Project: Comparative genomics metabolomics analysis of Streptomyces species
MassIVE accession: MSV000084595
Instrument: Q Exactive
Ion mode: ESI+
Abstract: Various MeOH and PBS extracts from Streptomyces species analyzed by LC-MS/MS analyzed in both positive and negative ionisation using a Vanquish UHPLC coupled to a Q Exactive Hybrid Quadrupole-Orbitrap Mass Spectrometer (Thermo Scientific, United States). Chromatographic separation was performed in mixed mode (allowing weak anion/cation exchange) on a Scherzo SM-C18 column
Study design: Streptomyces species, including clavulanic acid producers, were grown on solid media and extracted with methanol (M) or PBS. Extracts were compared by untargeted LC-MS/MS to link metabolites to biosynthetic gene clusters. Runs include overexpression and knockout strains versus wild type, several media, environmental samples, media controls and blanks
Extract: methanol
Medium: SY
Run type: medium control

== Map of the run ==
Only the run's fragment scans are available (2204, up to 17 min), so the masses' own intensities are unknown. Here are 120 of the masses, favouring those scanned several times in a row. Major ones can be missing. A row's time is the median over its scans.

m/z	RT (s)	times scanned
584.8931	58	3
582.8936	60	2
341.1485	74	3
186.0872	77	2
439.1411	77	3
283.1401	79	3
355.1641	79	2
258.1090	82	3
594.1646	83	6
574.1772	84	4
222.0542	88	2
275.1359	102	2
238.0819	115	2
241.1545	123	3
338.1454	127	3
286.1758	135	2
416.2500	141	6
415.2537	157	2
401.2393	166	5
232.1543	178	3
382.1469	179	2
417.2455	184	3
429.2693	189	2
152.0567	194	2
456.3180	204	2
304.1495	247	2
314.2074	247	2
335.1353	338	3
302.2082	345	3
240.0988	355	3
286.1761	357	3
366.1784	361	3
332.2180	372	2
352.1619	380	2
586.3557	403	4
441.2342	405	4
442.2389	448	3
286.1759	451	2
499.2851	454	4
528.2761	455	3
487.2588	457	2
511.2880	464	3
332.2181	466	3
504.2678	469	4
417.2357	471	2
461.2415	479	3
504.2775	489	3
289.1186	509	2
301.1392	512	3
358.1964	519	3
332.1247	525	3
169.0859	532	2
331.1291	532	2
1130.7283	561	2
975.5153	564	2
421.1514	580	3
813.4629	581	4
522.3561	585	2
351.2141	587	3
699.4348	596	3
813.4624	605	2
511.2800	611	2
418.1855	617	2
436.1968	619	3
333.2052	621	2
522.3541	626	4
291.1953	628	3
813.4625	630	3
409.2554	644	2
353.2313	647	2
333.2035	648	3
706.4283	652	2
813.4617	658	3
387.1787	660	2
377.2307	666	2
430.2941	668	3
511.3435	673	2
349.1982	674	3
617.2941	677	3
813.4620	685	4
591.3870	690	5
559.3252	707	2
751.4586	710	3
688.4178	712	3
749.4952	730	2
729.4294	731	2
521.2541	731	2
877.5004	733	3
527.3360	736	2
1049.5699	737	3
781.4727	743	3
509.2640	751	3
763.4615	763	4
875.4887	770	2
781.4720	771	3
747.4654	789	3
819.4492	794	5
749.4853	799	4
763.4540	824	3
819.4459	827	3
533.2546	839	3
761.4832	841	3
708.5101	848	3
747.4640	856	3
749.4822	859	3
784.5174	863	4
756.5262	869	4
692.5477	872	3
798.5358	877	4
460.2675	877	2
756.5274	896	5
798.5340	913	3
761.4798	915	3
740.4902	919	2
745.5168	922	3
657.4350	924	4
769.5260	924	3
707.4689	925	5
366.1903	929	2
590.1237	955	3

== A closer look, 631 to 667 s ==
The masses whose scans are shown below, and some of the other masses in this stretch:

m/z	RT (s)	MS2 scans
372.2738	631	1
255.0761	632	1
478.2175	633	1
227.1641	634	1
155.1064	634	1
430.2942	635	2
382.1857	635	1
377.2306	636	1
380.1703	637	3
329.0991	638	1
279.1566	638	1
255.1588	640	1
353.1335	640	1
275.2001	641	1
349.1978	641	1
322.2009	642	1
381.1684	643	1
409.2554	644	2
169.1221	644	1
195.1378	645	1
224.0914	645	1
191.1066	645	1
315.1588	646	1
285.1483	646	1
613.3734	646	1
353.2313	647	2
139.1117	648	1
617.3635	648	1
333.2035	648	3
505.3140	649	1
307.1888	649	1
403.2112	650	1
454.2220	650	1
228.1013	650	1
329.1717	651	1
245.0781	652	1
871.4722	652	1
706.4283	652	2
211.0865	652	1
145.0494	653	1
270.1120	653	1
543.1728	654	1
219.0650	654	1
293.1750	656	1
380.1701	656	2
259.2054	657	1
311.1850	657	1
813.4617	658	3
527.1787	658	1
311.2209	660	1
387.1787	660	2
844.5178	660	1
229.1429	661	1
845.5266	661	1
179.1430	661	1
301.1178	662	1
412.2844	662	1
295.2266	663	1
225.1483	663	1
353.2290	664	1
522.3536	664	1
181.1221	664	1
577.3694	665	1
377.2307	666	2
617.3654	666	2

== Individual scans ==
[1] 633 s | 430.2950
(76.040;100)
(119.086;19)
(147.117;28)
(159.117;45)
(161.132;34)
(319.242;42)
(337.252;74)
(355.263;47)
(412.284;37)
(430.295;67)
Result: Ion formula C26H40NO4+; adduct and structure open.
Peak assignments: 76.040 C2H6NO2+ | 119.086 C9H11+ | 147.117 C11H15+ | 159.117 C12H15+ | 161.132 C12H17+ | 319.242 C24H31+ | 337.252 C24H33O+ (C2H7NO3 lost) | 355.263 C24H35O2+ (C2H5NO2 lost) | 412.284 C26H38NO3+ (H2O lost) | 430.295 C26H40NO4+ precursor

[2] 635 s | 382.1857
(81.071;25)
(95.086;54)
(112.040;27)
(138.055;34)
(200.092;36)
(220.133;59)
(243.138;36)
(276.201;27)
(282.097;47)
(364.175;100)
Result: C19H28NO7+; most likely C19H27NO7 as [M+H]+. No structure assigned.
Peak assignments: 81.071 C6H9+ | 95.086 C7H11+ | 112.040 C5H6NO2+ | 138.055 C7H8NO2+ | 200.092 C9H14NO4+ (C10H14O3 lost) | 220.133 C13H18NO2+ (C6H10O5 lost) | 243.138 C16H19O2+ (C3H9NO5 lost) | 282.097 C13H16NO6+ (C6H12O lost) | 364.175 C19H26NO6+ (H2O lost)

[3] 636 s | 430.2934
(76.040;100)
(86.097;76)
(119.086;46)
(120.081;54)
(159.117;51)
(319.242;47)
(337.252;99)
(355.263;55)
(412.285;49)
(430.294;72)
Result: Ion formula C26H40NO4+; adduct and structure open. Class: Steroids and steroid derivatives.
Peak assignments: 76.040 C2H6NO2+ | 86.097 C5H12N+ | 119.086 C9H11+ | 120.081 C8H10N+ | 159.117 C12H15+ | 319.242 C24H31+ | 337.252 C24H33O+ (C2H7NO3 lost) | 355.263 C24H35O2+ (C2H5NO2 lost) | 412.285 C26H38NO3+ (H2O lost) | 430.294 C26H40NO4+ precursor

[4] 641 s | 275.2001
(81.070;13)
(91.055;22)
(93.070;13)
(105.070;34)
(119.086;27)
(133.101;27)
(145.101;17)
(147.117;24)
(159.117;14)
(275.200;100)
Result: Precursor ion composition C18H27O2+; no structure assigned.
Peak assignments: 81.070 C6H9+ (C12H18O2 lost) | 91.055 C7H7+ (C11H20O2 lost) | 93.070 C7H9+ (C11H18O2 lost) | 105.070 C8H9+ (C10H18O2 lost) | 119.086 C9H11+ (C9H16O2 lost) | 133.101 C10H13+ (C8H14O2 lost) | 145.101 C11H13+ (C7H14O2 lost) | 147.117 C11H15+ (C7H12O2 lost) | 159.117 C12H15+ (C6H12O2 lost) | 275.200 C18H27O2+ precursor

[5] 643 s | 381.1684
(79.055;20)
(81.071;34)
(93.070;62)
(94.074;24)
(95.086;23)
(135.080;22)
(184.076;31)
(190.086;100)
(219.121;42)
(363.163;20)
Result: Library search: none. Tentative formulas, best first: C15H29N2O7S+, score 0.42. Fragments with one fitting formula: 135.080 C9H11O+, 95.086 C7H11+, 93.070 C7H9+, 81.071 C6H9+, 79.055 C6H7+.

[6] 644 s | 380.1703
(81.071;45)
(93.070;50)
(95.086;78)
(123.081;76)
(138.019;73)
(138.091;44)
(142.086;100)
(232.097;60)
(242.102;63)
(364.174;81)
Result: Ion formula C19H26NO7+; adduct and structure open.
Peak assignments: 81.071 C6H9+ | 93.070 C7H9+ | 95.086 C7H11+ | 123.081 C8H11O+ | 138.019 C6H4NO3+ | 138.091 C8H12NO+ | 142.086 C7H12NO2+ | 232.097 C13H14NO3+ (C6H12O4 lost) | 242.102 C11H16NO5+ (C8H10O2 lost)

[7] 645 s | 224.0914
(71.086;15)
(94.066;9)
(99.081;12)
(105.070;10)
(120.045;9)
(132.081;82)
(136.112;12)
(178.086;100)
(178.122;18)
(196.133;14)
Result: C11H14NO4+; most likely C11H13NO4 as [M+H]+. No structure assigned. Class: Carboxylic acids and derivatives.
Peak assignments: 71.086 C5H11+ (C6H3NO4 lost) | 94.066 C6H8N+ (C5H6O4 lost) | 99.081 C6H11O+ (C5H3NO3 lost) | 105.070 C8H9+ (C3H5NO4 lost) | 120.045 C7H6NO+ (C4H8O3 lost) | 132.081 C9H10N+ (C2H4O4 lost) | 136.112 C9H14N+ (C2O4 lost) | 178.086 C10H12NO2+ (CH2O2 lost)
Possible structures for C11H13NO4 [M+H]+ (probability): 2-(carboxymethylamino)-3-phenylpropanoic acid, O=C(O)CNC(Cc1ccccc1)C(=O)O: 36% | something else: 64%

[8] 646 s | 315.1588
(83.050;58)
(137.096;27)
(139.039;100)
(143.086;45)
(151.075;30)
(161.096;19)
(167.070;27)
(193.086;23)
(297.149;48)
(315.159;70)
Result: Ion formula C19H23O4+; adduct and structure open.
Peak assignments: 83.050 C5H7O+ | 137.096 C9H13O+ (C10H10O3 lost) | 139.039 C7H7O3+ (C12H16O lost) | 143.086 C11H11+ (C8H12O4 lost) | 151.075 C9H11O2+ (C10H12O2 lost) | 161.096 C11H13O+ (C8H10O3 lost) | 167.070 C9H11O3+ (C10H12O lost) | 193.086 C11H13O3+ (C8H10O lost) | 297.149 C19H21O3+ (H2O lost) | 315.159 C19H23O4+ precursor

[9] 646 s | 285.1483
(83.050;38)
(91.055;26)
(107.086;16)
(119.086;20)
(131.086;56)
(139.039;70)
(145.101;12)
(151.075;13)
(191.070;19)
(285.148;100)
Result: Ion formula C18H21O3+; adduct and structure open.
Peak assignments: 83.050 C5H7O+ | 91.055 C7H7+ (C11H14O3 lost) | 107.086 C8H11+ (C10H10O3 lost) | 119.086 C9H11+ (C9H10O3 lost) | 131.086 C10H11+ (C8H10O3 lost) | 139.039 C7H7O3+ (C11H14 lost) | 145.101 C11H13+ (C7H8O3 lost) | 151.075 C9H11O2+ (C9H10O lost) | 191.070 C11H11O3+ (C7H10 lost) | 285.148 C18H21O3+ precursor

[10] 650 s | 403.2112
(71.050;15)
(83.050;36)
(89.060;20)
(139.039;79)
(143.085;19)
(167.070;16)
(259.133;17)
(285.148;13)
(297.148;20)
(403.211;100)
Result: Citreoviridin, C23H30O6, [M+H]+, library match (level 2). SMILES COc1cc(=O)oc(C=CC=CC=CC(C)=CC2(C)OC(C)C(C)(O)C2O)c1C Could also be Citreoviridin 1b (COc1cc(C=CC=CC=CC(C)=CC2(C)OC(C)C(C)(O)C2O)oc(=O)c1C).
Peak assignments: 71.050 C4H7O+ | 83.050 C5H7O+ | 139.039 C7H7O3+ | 143.085 C11H11+ | 167.070 C9H11O3+ | 259.133 C16H19O3+ (C7H12O3 lost) | 285.148 C18H21O3+ (C5H10O3 lost) | 297.148 C19H21O3+ (C4H10O3 lost) | 403.211 C23H31O6+ precursor

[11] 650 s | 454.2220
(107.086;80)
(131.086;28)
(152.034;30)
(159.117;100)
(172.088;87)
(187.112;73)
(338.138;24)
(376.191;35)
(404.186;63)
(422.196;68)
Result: Ion formula C26H32NO6+; adduct and structure open.
Peak assignments: 107.086 C8H11+ | 131.086 C10H11+ | 152.034 C7H6NO3+ | 159.117 C12H15+ | 172.088 C12H12O+• | 187.112 C13H15O+ | 338.138 C20H20NO4+ (C6H12O2 lost) | 376.191 C24H26NO3+ (C2H6O3 lost) | 404.186 C25H26NO4+ | 422.196 C25H28NO5+ (CH4O lost)

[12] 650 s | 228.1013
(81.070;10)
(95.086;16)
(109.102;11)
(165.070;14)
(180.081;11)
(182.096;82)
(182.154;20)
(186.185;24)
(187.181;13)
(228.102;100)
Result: Ion formula probably C14H14NO2+.
Peak assignments: 81.070 C6H9+ (C8H5NO2 lost) | 165.070 C13H9+ (CH5NO2 lost) | 180.081 C13H10N+ (CH4O2 lost) | 182.096 C13H12N+ (CH2O2 lost) | 228.102 C14H14NO2+ precursor

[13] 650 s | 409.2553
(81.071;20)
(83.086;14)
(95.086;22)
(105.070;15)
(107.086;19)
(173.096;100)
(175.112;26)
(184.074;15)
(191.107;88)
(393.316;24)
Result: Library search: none. No formula scored well. Fragments with one fitting formula: 107.086 C8H11+, 105.070 C8H9+, 95.086 C7H11+, 83.086 C6H11+, 81.071 C6H9+.

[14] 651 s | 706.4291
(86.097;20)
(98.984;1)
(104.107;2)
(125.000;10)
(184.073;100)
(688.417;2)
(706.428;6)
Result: Ion formula probably C35H65NO11P+.
Peak assignments: 86.097 C5H12N+ | 125.000 C2H6O4P+ | 184.073 C5H15NO4P+ | 706.428 C35H65NO11P+ precursor

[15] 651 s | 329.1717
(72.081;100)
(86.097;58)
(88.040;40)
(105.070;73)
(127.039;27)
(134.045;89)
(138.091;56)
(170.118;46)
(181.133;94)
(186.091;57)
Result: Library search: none. Tentative formulas, best first: C15H25N2O6+, score 0.09. Fragments with one fitting formula: 138.091 C8H12NO+, 127.039 C6H7O3+, 105.070 C8H9+, 88.040 C3H6NO2+, 86.097 C5H12N+, 72.081 C4H10N+.

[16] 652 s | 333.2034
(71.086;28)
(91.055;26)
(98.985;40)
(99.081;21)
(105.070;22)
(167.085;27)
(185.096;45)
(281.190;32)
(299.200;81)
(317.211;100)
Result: Ion formula C18H30NaO4+; adduct and structure open. Class: Fatty Acyls. Another ion of the same compound would help confirm this.
Peak assignments: 71.086 C5H11+ | 91.055 C7H7+ | 99.081 C6H11O+ | 105.070 C8H9+ | 167.085 C13H11+

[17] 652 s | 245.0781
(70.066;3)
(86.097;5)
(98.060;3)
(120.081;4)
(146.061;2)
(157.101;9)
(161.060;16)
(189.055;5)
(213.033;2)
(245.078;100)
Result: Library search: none. No formula scored well. Fragments with one fitting formula: 98.060 C5H8NO+, 86.097 C5H12N+, 70.066 C4H8N+.

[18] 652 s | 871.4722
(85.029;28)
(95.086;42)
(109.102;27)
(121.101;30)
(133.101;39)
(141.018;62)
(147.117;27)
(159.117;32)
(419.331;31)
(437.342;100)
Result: C44H71O17+; most likely C44H70O17 as [M+H]+. No structure assigned.
Peak assignments: 85.029 C4H5O2+ | 95.086 C7H11+ | 109.102 C8H13+ | 121.101 C9H13+ | 133.101 C10H13+ | 141.018 C6H5O4+ | 147.117 C11H15+ | 159.117 C12H15+ | 419.331 C30H43O+ | 437.342 C30H45O2+

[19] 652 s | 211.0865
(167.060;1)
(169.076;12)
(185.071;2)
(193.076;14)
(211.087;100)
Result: Likely 1-acetyl beta carboline, CC(=O)c1nccc2c1[nH]c1ccccc12 (C13H10N2O, [M+H]+).
Peak assignments: 167.060 C11H7N2+ (C2H4O lost) | 169.076 C11H9N2+ (C2H2O lost) | 185.071 C11H9N2O+ (C2H2 lost) | 193.076 C13H9N2+ (H2O lost) | 211.087 C13H11N2O+ precursor
Possible structures for C13H10N2O [M+H]+ (probability): 1-acetyl beta carboline, CC(=O)c1nccc2c1[nH]c1ccccc12: 74% | 1-(9H-pyrido[3,4-b]indol-4-yl)ethanone, CC(=O)c1cncc2[nH]c3ccccc3c12: 5% | something else: 21%

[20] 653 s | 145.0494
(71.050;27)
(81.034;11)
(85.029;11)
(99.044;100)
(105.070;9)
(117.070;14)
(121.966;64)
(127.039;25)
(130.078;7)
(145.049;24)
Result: Ion formula C6H9O4+; adduct and structure open.
Peak assignments: 71.050 C4H7O+ (C2H2O3 lost) | 81.034 C5H5O+ (CH2O2 + H2O lost) | 85.029 C4H5O2+ (C2H4O2 lost) | 99.044 C5H7O2+ (CH2O2 lost) | 127.039 C6H7O3+ (H2O lost) | 145.049 C6H9O4+ precursor

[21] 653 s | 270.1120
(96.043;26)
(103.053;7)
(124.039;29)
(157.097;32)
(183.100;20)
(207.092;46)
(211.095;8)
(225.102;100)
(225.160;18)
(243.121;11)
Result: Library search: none. No formula scored well. Fragments with one fitting formula: 124.039 C6H6NO2+.

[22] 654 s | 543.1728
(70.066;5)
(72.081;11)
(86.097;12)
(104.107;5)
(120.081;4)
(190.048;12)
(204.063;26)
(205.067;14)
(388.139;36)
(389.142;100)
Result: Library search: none. No formula scored well. Fragments with one fitting formula: 86.097 C5H12N+, 72.081 C4H10N+, 70.066 C4H8N+.

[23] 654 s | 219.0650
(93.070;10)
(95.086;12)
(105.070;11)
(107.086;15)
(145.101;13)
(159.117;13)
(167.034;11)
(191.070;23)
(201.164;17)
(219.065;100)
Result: Ion formula C12H11O4+; adduct and structure open.

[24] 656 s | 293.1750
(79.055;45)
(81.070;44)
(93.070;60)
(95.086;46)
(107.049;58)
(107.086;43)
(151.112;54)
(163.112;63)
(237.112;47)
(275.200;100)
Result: Ion formula probably C17H25O4+. Another ion of the same compound would help confirm this.
Peak assignments: 79.055 C6H7+ | 81.070 C6H9+ | 93.070 C7H9+ | 95.086 C7H11+ (C10H14O4 lost) | 107.049 C7H7O+ (C10H18O3 lost) | 107.086 C8H11+ (C9H14O4 lost) | 151.112 C10H15O+ (C7H10O3 lost) | 163.112 C11H15O+ (C6H10O3 lost) | 237.112 C13H17O4+ (C4H8 lost)

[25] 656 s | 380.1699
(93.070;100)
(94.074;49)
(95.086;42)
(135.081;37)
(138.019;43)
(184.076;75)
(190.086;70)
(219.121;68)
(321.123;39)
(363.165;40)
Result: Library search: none. Tentative formulas, best first: C19H26NO7+, score 0.43. Fragments with one fitting formula: 135.081 C9H11O+, 95.086 C7H11+, 93.070 C7H9+.

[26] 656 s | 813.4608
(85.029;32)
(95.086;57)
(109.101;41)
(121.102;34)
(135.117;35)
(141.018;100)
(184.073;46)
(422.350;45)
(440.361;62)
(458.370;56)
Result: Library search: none. No formula scored well. Fragments with one fitting formula: 135.117 C10H15+, 121.102 C9H13+, 109.101 C8H13+, 95.086 C7H11+, 85.029 C4H5O2+.

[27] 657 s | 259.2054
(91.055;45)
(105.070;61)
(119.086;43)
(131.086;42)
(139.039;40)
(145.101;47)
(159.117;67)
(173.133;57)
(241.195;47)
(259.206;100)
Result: Formula only (level 4): ion C18H27O+; adduct uncertain.
Peak assignments: 91.055 C7H7+ (C11H20O lost) | 105.070 C8H9+ (C10H18O lost) | 119.086 C9H11+ (C9H16O lost) | 131.086 C10H11+ (C8H16O lost) | 145.101 C11H13+ (C7H14O lost) | 159.117 C12H15+ (C6H12O lost) | 173.133 C13H17+ (C5H10O lost) | 241.195 C18H25+ (H2O lost) | 259.206 C18H27O+ precursor

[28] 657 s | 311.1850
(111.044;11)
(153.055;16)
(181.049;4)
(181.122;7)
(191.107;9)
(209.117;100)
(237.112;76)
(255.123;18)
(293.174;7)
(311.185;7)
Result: C17H27O5+; most likely C17H26O5 as [M+H]+. No structure assigned.
Peak assignments: 111.044 C6H7O2+ | 153.055 C8H9O3+ (C9H18O2 lost) | 181.049 C9H9O4+ (C8H18O lost) | 181.122 C11H17O2+ (C6H10O3 lost) | 191.107 C12H15O2+ (C5H12O3 lost) | 209.117 C12H17O3+ (C5H10O2 lost) | 237.112 C13H17O4+ (C4H10O lost) | 255.123 C13H19O5+ (C4H8 lost) | 293.174 C17H25O4+ (H2O lost) | 311.185 C17H27O5+ precursor

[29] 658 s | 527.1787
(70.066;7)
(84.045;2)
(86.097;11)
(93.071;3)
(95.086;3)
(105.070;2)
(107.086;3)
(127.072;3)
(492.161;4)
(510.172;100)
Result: Ion formula probably C28H28N2NaO7+. Another ion of the same compound would help confirm this.

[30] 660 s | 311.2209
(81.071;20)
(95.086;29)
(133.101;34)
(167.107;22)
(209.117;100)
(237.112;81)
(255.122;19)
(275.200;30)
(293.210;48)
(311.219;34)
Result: Ion formula C18H31O4+; adduct and structure open.
Peak assignments: 81.071 C6H9+ | 95.086 C7H11+ | 133.101 C10H13+ (C8H18O4 lost) | 167.107 C10H15O2+ (C8H16O2 lost) | 209.117 C12H17O3+ (C6H14O lost) | 275.200 C18H27O2+ (2 H2O lost) | 311.219 C18H31O4+ precursor

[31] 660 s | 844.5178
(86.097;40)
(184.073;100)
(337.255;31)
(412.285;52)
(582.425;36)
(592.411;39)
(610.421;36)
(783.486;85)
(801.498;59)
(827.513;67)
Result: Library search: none. No formula scored well.

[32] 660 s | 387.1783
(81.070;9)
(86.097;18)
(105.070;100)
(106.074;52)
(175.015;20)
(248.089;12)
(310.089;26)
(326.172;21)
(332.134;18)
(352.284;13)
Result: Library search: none. No formula scored well. Fragments with one fitting formula: 105.070 C8H9+, 86.097 C5H12N+, 81.070 C6H9+.

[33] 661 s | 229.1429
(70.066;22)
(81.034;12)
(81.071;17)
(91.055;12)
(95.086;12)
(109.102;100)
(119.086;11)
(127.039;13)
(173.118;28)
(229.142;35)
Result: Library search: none. No formula scored well. Fragments with one fitting formula: 173.118 C9H17O3+, 127.039 C6H7O3+, 109.102 C8H13+, 95.086 C7H11+, 81.071 C6H9+, 81.034 C5H5O+, 70.066 C4H8N+.

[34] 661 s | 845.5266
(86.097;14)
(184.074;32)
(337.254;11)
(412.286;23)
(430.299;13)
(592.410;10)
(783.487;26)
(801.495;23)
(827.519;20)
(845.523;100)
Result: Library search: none. No formula scored well. Neutral losses: H2O to 827.519. Fragments with one fitting formula: 86.097 C5H12N+.

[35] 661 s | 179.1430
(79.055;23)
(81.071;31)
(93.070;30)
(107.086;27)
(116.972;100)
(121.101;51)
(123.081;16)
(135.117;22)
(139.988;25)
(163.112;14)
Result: Ion formula C12H19O+; adduct and structure open.
Peak assignments: 79.055 C6H7+ (C6H12O lost) | 81.071 C6H9+ (C6H10O lost) | 93.070 C7H9+ (C5H10O lost) | 107.086 C8H11+ (C4H8O lost) | 121.101 C9H13+ (C3H6O lost) | 123.081 C8H11O+ (C4H8 lost) | 135.117 C10H15+ (C2H4O lost) | 163.112 C11H15O+ (CH4 lost)

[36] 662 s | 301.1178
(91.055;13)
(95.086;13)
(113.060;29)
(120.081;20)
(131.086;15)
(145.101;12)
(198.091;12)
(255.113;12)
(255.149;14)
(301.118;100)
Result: C16H17N2O4+; most likely C16H16N2O4 as [M+H]+. No structure assigned. Class: Carboxylic acids and derivatives.
Peak assignments: 91.055 C7H7+ | 95.086 C7H11+ | 113.060 C6H9O2+ (C10H8N2O2 lost) | 120.081 C8H10N+ (C8H7NO4 lost) | 131.086 C10H11+ (C6H6N2O4 lost) | 145.101 C11H13+ (C5H4N2O4 lost) | 198.091 C13H12NO+ (C3H5NO3 lost) | 255.113 C15H15N2O2+ (CH2O2 lost) | 301.118 C16H17N2O4+ precursor

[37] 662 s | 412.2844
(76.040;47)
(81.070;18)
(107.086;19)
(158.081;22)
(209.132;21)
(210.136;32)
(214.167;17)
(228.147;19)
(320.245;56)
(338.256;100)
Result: Ion formula C26H38NO3+; adduct and structure open. Another ion of the same compound would help confirm this.
Peak assignments: 76.040 C2H6NO2+ | 81.070 C6H9+ | 107.086 C8H11+ | 158.081 C7H12NO3+ | 209.132 C16H17+

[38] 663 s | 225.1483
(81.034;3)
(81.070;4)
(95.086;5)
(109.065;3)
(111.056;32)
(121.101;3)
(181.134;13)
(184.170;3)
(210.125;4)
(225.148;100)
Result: C13H21O3+; most likely C13H20O3 as [M+H]+. No structure assigned.

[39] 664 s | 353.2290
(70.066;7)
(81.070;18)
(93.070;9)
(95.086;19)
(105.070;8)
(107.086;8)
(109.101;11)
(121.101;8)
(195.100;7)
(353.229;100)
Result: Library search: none. No formula scored well. Fragments with one fitting formula: 121.101 C9H13+, 109.101 C8H13+, 107.086 C8H11+, 105.070 C8H9+, 95.086 C7H11+, 93.070 C7H9+, 81.070 C6H9+, 70.066 C4H8N+.

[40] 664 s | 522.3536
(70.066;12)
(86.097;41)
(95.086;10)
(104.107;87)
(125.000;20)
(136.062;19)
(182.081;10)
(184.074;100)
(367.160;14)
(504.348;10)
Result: Fragments are those of a lysophosphatidylcholine. Mass fits LPC 18:1, C26H52NO7P, as [M+H]+.
Peak assignments: 70.066 C4H8N+ | 86.097 C5H12N+ | 95.086 C7H11+ | 104.107 C5H14NO+ | 125.000 C2H6O4P+ | 182.081 C9H12NO3+ | 184.074 C5H15NO4P+

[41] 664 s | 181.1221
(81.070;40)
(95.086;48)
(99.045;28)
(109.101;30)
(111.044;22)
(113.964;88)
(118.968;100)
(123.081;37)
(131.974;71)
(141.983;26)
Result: Ion formula C11H17O2+; adduct and structure open. Some main peaks are unassigned, so the spectrum may be mixed.

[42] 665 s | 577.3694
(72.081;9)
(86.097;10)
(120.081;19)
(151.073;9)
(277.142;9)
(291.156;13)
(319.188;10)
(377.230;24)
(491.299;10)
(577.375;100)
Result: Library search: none. No formula scored well. Fragments with one fitting formula: 120.081 C8H10N+, 86.097 C5H12N+, 72.081 C4H10N+.

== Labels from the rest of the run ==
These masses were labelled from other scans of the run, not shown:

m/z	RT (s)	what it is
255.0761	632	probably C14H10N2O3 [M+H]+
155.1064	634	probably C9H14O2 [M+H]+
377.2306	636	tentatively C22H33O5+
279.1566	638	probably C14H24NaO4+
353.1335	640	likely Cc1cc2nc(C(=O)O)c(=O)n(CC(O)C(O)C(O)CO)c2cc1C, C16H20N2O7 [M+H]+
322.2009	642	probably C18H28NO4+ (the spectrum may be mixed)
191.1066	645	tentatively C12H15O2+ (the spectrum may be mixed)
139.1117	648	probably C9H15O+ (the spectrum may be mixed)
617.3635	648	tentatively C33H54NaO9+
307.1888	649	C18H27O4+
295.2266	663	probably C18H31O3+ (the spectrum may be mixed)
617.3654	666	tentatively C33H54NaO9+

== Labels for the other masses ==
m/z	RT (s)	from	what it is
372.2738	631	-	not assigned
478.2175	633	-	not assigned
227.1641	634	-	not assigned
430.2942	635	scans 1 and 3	C26H40NO4+
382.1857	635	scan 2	probably C19H27NO7 [M+H]+
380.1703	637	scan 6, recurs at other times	C19H26NO7+ (perhaps background, or a peak's tail)
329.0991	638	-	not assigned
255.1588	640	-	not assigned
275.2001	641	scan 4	C18H27O2+
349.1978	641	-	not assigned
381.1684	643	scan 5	not assigned
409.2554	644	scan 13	not assigned
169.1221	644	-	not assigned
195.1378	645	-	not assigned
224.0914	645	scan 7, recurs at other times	probably C11H13NO4 [M+H]+ (perhaps background, or a peak's tail)
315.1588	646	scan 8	C19H23O4+
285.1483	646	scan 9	C18H21O3+
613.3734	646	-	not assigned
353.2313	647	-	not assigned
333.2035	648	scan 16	probably C18H30NaO4+
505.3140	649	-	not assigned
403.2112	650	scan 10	putatively Citreoviridin or an isomer, C23H30O6 [M+H]+
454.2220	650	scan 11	C26H32NO6+
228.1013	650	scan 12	tentatively C14H14NO2+
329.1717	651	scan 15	not assigned
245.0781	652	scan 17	not assigned
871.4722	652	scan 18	probably C44H70O17 [M+H]+
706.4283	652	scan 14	tentatively C35H65NO11P+
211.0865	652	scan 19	likely 1-acetyl beta carboline, C13H10N2O [M+H]+
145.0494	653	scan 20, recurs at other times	C6H9O4+ (perhaps background, or a peak's tail)
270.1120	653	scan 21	not assigned
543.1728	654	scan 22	not assigned
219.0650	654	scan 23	probably C12H11O4+
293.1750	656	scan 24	tentatively C17H25O4+
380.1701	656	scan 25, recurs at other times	not assigned (perhaps background, or a peak's tail)
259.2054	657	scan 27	C18H27O+
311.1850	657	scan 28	probably C17H26O5 [M+H]+
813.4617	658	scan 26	not assigned
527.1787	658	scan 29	tentatively C28H28N2NaO7+
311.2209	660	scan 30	C18H31O4+
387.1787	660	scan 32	not assigned
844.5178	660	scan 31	not assigned
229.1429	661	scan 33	not assigned
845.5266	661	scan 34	not assigned
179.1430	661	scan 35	C12H19O+
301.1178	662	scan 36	probably C16H16N2O4 [M+H]+
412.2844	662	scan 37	probably C26H38NO3+
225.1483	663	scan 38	probably C13H20O3 [M+H]+
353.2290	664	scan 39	not assigned
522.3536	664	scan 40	LPC 18:1, C26H52NO7P [M+H]+
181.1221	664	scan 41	probably C11H17O2+ (the spectrum may be mixed)
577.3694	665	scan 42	not assigned
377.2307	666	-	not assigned